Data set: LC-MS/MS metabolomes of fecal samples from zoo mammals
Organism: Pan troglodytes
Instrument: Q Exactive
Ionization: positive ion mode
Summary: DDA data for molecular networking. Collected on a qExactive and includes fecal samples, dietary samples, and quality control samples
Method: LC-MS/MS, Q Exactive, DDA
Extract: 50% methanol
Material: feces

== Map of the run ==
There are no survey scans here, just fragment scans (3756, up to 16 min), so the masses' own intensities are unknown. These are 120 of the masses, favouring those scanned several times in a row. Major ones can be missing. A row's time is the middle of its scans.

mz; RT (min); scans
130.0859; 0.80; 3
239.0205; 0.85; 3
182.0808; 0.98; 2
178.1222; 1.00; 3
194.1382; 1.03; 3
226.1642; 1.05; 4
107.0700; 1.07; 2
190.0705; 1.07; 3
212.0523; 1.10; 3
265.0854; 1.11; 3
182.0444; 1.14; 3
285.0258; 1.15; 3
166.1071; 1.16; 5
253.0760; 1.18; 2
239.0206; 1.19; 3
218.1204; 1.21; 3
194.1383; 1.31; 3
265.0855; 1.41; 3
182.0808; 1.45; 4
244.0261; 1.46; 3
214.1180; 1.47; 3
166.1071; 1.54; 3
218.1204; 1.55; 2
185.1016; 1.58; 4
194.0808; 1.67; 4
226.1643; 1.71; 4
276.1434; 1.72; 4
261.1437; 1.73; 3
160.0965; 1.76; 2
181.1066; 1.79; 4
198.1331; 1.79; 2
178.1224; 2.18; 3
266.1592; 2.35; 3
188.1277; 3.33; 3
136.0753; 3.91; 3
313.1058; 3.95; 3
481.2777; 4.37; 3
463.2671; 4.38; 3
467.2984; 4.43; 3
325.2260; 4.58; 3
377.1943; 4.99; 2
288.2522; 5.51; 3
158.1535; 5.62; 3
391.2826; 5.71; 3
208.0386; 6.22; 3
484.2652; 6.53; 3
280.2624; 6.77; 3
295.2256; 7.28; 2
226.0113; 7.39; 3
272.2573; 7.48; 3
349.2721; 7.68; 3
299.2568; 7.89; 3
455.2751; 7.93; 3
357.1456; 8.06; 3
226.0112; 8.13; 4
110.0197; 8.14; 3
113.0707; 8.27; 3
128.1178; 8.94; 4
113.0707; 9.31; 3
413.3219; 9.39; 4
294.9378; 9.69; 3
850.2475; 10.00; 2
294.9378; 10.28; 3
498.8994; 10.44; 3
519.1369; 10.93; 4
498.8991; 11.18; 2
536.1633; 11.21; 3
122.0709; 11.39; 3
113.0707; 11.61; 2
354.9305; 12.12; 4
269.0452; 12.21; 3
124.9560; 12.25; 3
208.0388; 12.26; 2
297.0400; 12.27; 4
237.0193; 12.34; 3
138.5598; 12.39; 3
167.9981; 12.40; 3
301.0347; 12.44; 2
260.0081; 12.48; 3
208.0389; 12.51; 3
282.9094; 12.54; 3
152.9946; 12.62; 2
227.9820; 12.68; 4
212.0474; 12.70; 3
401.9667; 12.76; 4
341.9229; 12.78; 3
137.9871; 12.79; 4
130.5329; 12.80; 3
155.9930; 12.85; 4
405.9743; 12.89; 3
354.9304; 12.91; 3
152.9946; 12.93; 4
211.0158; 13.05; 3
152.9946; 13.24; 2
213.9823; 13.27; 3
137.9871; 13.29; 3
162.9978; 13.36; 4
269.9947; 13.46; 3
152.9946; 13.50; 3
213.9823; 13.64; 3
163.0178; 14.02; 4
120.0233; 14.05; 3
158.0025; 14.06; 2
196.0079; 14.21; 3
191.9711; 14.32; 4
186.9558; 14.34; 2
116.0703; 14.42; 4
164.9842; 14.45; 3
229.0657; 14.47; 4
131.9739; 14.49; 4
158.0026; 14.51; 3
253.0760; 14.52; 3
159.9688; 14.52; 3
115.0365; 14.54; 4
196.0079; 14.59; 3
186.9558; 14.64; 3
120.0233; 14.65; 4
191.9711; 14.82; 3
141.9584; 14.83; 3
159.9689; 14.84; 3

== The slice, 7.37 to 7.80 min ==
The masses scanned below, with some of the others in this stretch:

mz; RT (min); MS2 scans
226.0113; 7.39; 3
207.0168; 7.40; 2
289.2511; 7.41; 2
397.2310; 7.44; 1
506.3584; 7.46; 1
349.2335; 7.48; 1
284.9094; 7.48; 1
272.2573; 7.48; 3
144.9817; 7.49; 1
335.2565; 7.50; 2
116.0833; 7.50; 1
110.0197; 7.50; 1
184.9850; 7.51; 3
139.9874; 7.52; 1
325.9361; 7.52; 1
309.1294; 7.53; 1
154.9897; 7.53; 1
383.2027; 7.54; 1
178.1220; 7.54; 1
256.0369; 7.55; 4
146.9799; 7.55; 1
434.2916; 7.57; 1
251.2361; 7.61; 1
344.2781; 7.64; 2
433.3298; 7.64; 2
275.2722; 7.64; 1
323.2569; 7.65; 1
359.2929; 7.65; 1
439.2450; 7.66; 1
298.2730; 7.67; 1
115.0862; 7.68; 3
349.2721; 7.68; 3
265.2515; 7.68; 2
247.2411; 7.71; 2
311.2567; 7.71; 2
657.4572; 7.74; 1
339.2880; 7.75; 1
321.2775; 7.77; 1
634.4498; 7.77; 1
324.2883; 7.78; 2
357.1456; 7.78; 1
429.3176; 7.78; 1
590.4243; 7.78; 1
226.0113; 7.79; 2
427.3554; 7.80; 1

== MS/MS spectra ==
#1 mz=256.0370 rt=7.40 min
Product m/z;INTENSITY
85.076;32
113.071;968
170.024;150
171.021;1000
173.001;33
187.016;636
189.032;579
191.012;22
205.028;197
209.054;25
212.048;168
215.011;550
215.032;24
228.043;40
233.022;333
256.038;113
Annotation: Mass differences fit CO2 to 212.048. Low-mass fragments fit 113.071 C5H9N2O+. Formula: undetermined. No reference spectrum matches.

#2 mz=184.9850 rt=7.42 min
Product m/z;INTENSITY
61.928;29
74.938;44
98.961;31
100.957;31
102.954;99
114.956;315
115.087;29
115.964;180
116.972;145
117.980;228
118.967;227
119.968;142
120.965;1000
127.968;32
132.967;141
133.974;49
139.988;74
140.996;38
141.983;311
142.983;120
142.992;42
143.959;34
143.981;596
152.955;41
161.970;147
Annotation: Reads as inorganic or metal-containing ion.

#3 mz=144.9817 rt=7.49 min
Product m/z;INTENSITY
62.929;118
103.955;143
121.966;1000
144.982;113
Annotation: Reads as inorganic or metal-containing ion.

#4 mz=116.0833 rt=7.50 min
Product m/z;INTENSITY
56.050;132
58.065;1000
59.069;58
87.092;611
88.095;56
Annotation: Low-mass fragments fit 58.065 C3H8N+, 56.050 C3H6N+. Formula: undetermined. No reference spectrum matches.

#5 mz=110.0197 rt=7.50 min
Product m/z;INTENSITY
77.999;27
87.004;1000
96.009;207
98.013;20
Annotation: Reads as inorganic or metal-containing ion.

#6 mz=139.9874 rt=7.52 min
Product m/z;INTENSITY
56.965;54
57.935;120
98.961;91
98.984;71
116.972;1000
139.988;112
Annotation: Reads as inorganic or metal-containing ion.

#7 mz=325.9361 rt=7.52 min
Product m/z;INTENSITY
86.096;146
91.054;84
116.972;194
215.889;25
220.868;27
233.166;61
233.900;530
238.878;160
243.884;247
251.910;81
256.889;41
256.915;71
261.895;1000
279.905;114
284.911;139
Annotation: Reads as inorganic or metal-containing ion.

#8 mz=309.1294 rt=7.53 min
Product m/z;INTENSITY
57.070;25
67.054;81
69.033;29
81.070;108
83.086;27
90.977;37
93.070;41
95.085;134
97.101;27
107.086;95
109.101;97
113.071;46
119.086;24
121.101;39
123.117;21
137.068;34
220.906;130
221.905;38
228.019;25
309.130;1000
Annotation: Best ion formula, uncertain: C12H17N6O4+. The call may need more than this one scan.
Structure candidates for C12H16N6O4 [M+H]+, most likely first: 0.14 CNC(=O)C1OC(n2cnc3c(NC)ncnc32)C(O)C1O; 0.86 not listed
Peaks: m/z 57.070 C4H9+; m/z 67.054 C5H7+; m/z 69.033 C4H5O+; m/z 81.070 C6H9+; m/z 83.086 C6H11+; m/z 93.070 C7H9+; m/z 95.085 C7H11+; m/z 97.101 C7H13+; m/z 107.086 C8H11+; m/z 109.101 C8H13+; m/z 113.071 C5H9N2O+; m/z 309.130 precursor

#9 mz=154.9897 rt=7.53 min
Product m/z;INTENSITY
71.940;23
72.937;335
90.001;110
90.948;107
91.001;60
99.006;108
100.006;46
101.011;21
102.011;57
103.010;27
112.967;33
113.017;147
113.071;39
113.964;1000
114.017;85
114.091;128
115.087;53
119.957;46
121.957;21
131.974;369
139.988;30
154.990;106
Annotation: Reads as iron adduct ion (FeC4H7N2O+).

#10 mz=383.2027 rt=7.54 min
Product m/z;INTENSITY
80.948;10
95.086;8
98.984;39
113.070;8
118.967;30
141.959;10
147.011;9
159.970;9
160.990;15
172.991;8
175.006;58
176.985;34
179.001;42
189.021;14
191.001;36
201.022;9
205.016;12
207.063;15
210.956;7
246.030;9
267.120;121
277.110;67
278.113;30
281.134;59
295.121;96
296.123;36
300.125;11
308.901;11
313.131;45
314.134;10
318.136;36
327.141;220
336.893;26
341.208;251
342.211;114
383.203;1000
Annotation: Ion formula C18H32NaO7+; adduct and structure open.

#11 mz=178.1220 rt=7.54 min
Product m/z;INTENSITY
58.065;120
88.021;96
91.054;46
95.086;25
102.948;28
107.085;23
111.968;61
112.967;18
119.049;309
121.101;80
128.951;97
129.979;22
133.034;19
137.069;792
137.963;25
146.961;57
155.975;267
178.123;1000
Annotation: Best ion formula, uncertain: C11H16NO+.

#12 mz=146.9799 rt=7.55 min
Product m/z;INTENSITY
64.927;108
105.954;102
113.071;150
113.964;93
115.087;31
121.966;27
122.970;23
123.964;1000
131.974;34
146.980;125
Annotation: Reads as inorganic or metal-containing ion.

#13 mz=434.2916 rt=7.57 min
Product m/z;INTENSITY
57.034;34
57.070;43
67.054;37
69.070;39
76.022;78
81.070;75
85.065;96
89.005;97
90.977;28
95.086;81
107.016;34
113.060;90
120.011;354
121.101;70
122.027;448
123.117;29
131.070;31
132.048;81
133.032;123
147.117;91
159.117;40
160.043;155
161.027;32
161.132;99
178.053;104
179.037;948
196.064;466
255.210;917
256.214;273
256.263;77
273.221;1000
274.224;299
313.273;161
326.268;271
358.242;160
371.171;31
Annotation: [M+H]+ of C22H43NO5S; a weak lead is CCCCCCCCCCCCCCCC(=O)NC(CSCC(O)CO)C(=O)O or something close to it.
Peaks: m/z 57.070 C4H9+; m/z 76.022 C2H6NS+; m/z 81.070 C6H9+; m/z 85.065 C5H9O+; m/z 89.005 C3H5OS+; m/z 95.086 C7H11+; m/z 113.060 C6H9O2+; m/z 120.011 C3H6NO2S+; m/z 121.101 C9H13+; m/z 122.027 C3H8NO2S+; m/z 132.048 C5H10NOS+; m/z 133.032 C5H9O2S+; m/z 147.117 C11H15+; m/z 159.117 C12H15+; m/z 160.043 C6H10NO2S+; m/z 161.132 C12H17+; m/z 178.053 C6H12NO3S+; m/z 179.037 C6H11O4S+; m/z 196.064 C6H14NO4S+; m/z 255.210 C19H27+; m/z 256.263 C16H34NO+; m/z 273.221 C19H29O+; m/z 313.273 C19H37O3+; m/z 326.268 C19H36NO3+

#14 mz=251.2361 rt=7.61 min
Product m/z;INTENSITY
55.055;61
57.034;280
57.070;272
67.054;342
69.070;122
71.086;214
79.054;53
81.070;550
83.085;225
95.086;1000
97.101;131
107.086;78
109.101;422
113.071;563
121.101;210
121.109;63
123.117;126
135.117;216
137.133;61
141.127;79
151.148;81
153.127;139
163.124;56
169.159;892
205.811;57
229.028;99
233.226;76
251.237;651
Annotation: C17H31O+; most likely C17H30O as [M+H]+. No structure assigned.
Structure candidates for C17H30O [M+H]+, most likely first: 0.11 CCCCCCCCC(=O)C=CC1CCCCC1 (in silico); 0.89 not listed
Peaks: m/z 55.055 C4H7+; m/z 57.034 C3H5O+; m/z 57.070 C4H9+; m/z 67.054 C5H7+; m/z 69.070 C5H9+; m/z 71.086 C5H11+; m/z 79.054 C6H7+; m/z 81.070 C6H9+; m/z 83.085 C6H11+; m/z 95.086 C7H11+; m/z 97.101 C7H13+; m/z 107.086 C8H11+; m/z 109.101 C8H13+; m/z 121.101 C9H13+; m/z 123.117 C9H15+; m/z 135.117 C10H15+; m/z 137.133 C10H17+; m/z 141.127 C9H17O+; m/z 151.148 C11H19+; m/z 153.127 C10H17O+ (loss of C7H14); m/z 169.159 C11H21O+ (loss of C6H10); m/z 233.226 C17H29+ (loss of H2O); m/z 251.237 precursor

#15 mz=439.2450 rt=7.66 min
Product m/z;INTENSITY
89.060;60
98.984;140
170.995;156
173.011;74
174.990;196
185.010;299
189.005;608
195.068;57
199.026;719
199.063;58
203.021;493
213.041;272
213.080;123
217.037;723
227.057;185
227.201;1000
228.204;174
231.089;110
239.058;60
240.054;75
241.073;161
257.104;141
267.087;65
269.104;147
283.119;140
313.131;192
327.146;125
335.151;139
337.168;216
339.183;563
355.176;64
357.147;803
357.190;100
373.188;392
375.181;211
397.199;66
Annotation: Best ion formula, uncertain: C25H36NaO5+. Another ion of the same compound would help confirm this. Much of the strong signal is not assigned to this ion.

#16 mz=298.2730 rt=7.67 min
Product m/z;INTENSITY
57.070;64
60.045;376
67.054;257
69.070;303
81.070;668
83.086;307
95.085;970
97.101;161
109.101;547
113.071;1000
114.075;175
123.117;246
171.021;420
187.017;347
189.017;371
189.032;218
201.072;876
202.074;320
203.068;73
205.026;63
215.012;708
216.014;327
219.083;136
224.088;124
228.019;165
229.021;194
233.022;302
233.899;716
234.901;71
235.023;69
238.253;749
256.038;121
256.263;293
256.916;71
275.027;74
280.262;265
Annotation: Ion formula C18H36NO2+; adduct and structure open. Much of the strong signal is not assigned to this ion.

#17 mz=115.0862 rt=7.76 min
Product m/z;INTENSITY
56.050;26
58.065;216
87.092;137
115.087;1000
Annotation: C5H11N2O+; most likely C5H10N2O as [M+H]+. No structure assigned.
Structure candidates for C5H10N2O [M+H]+, most likely first: 0.34 1,3-Dimethyl-2-imidazolidinone, CN1CCN(C)C1=O; 0.07 1-methylpiperazin-2-one, CN1CCNCC1=O; 0.59 not listed
Peaks: m/z 56.050 C3H6N+ (loss of C2H5NO); m/z 58.065 C3H8N+ (loss of C2H3NO); m/z 87.092 C4H11N2+ (loss of CO); m/z 115.087 precursor

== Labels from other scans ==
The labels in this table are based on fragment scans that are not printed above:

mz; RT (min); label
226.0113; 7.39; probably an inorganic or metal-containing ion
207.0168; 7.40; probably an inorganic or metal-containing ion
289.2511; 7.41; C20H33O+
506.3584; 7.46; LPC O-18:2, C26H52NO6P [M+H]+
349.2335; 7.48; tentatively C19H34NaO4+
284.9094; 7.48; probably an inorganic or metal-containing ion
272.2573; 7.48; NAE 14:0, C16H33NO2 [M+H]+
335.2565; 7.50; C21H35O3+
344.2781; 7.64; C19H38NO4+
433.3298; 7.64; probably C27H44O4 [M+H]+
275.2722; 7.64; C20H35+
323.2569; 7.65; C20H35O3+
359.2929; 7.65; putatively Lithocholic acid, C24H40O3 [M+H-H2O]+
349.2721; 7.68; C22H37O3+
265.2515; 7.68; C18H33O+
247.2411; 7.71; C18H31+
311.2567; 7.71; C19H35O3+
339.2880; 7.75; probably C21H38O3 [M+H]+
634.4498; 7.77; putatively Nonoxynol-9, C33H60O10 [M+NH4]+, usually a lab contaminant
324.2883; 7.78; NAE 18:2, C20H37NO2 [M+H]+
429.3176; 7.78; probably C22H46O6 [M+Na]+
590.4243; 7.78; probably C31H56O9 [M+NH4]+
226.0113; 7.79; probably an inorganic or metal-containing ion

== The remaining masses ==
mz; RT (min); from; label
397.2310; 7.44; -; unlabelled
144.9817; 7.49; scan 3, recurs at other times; probably an inorganic or metal-containing ion (perhaps background, or a peak's tail)
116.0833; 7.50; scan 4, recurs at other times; unlabelled (perhaps background, or a peak's tail)
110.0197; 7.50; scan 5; probably an inorganic or metal-containing ion
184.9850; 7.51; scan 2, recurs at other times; probably an inorganic or metal-containing ion (perhaps background, or a peak's tail)
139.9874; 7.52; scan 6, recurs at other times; probably an inorganic or metal-containing ion (perhaps background, or a peak's tail)
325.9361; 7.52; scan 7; probably an inorganic or metal-containing ion
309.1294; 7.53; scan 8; tentatively C12H17N6O4+
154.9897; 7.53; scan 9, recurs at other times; probably an iron adduct ion (perhaps background, or a peak's tail)
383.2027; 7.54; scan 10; probably C18H32NaO7+
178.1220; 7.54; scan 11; tentatively C11H16NO+
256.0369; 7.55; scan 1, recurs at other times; unlabelled (perhaps background, or a peak's tail)
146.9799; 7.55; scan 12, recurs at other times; probably an inorganic or metal-containing ion (perhaps background, or a peak's tail)
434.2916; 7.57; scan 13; tentatively CCCCCCCCCCCCCCCC(=O)NC(CSCC(O)CO)C(=O)O or an isomer, C22H43NO5S [M+H]+
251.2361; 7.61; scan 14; probably C17H30O [M+H]+
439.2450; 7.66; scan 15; tentatively C25H36NaO5+ (the spectrum may be mixed)
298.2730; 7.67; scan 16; probably C18H36NO2+ (the spectrum may be mixed)
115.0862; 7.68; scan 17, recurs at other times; probably C5H10N2O [M+H]+ (perhaps background, or a peak's tail)
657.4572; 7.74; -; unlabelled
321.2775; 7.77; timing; probably [M+H-H2O]+ of the molecule that gives 339.2880 (C21H38O3)
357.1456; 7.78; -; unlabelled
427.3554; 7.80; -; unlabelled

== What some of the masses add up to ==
- At 7.75 min, 2 masses probably come from one molecule, C21H38O3: 339.2880 [M+H]+ and 321.2775 [M+H-H2O]+.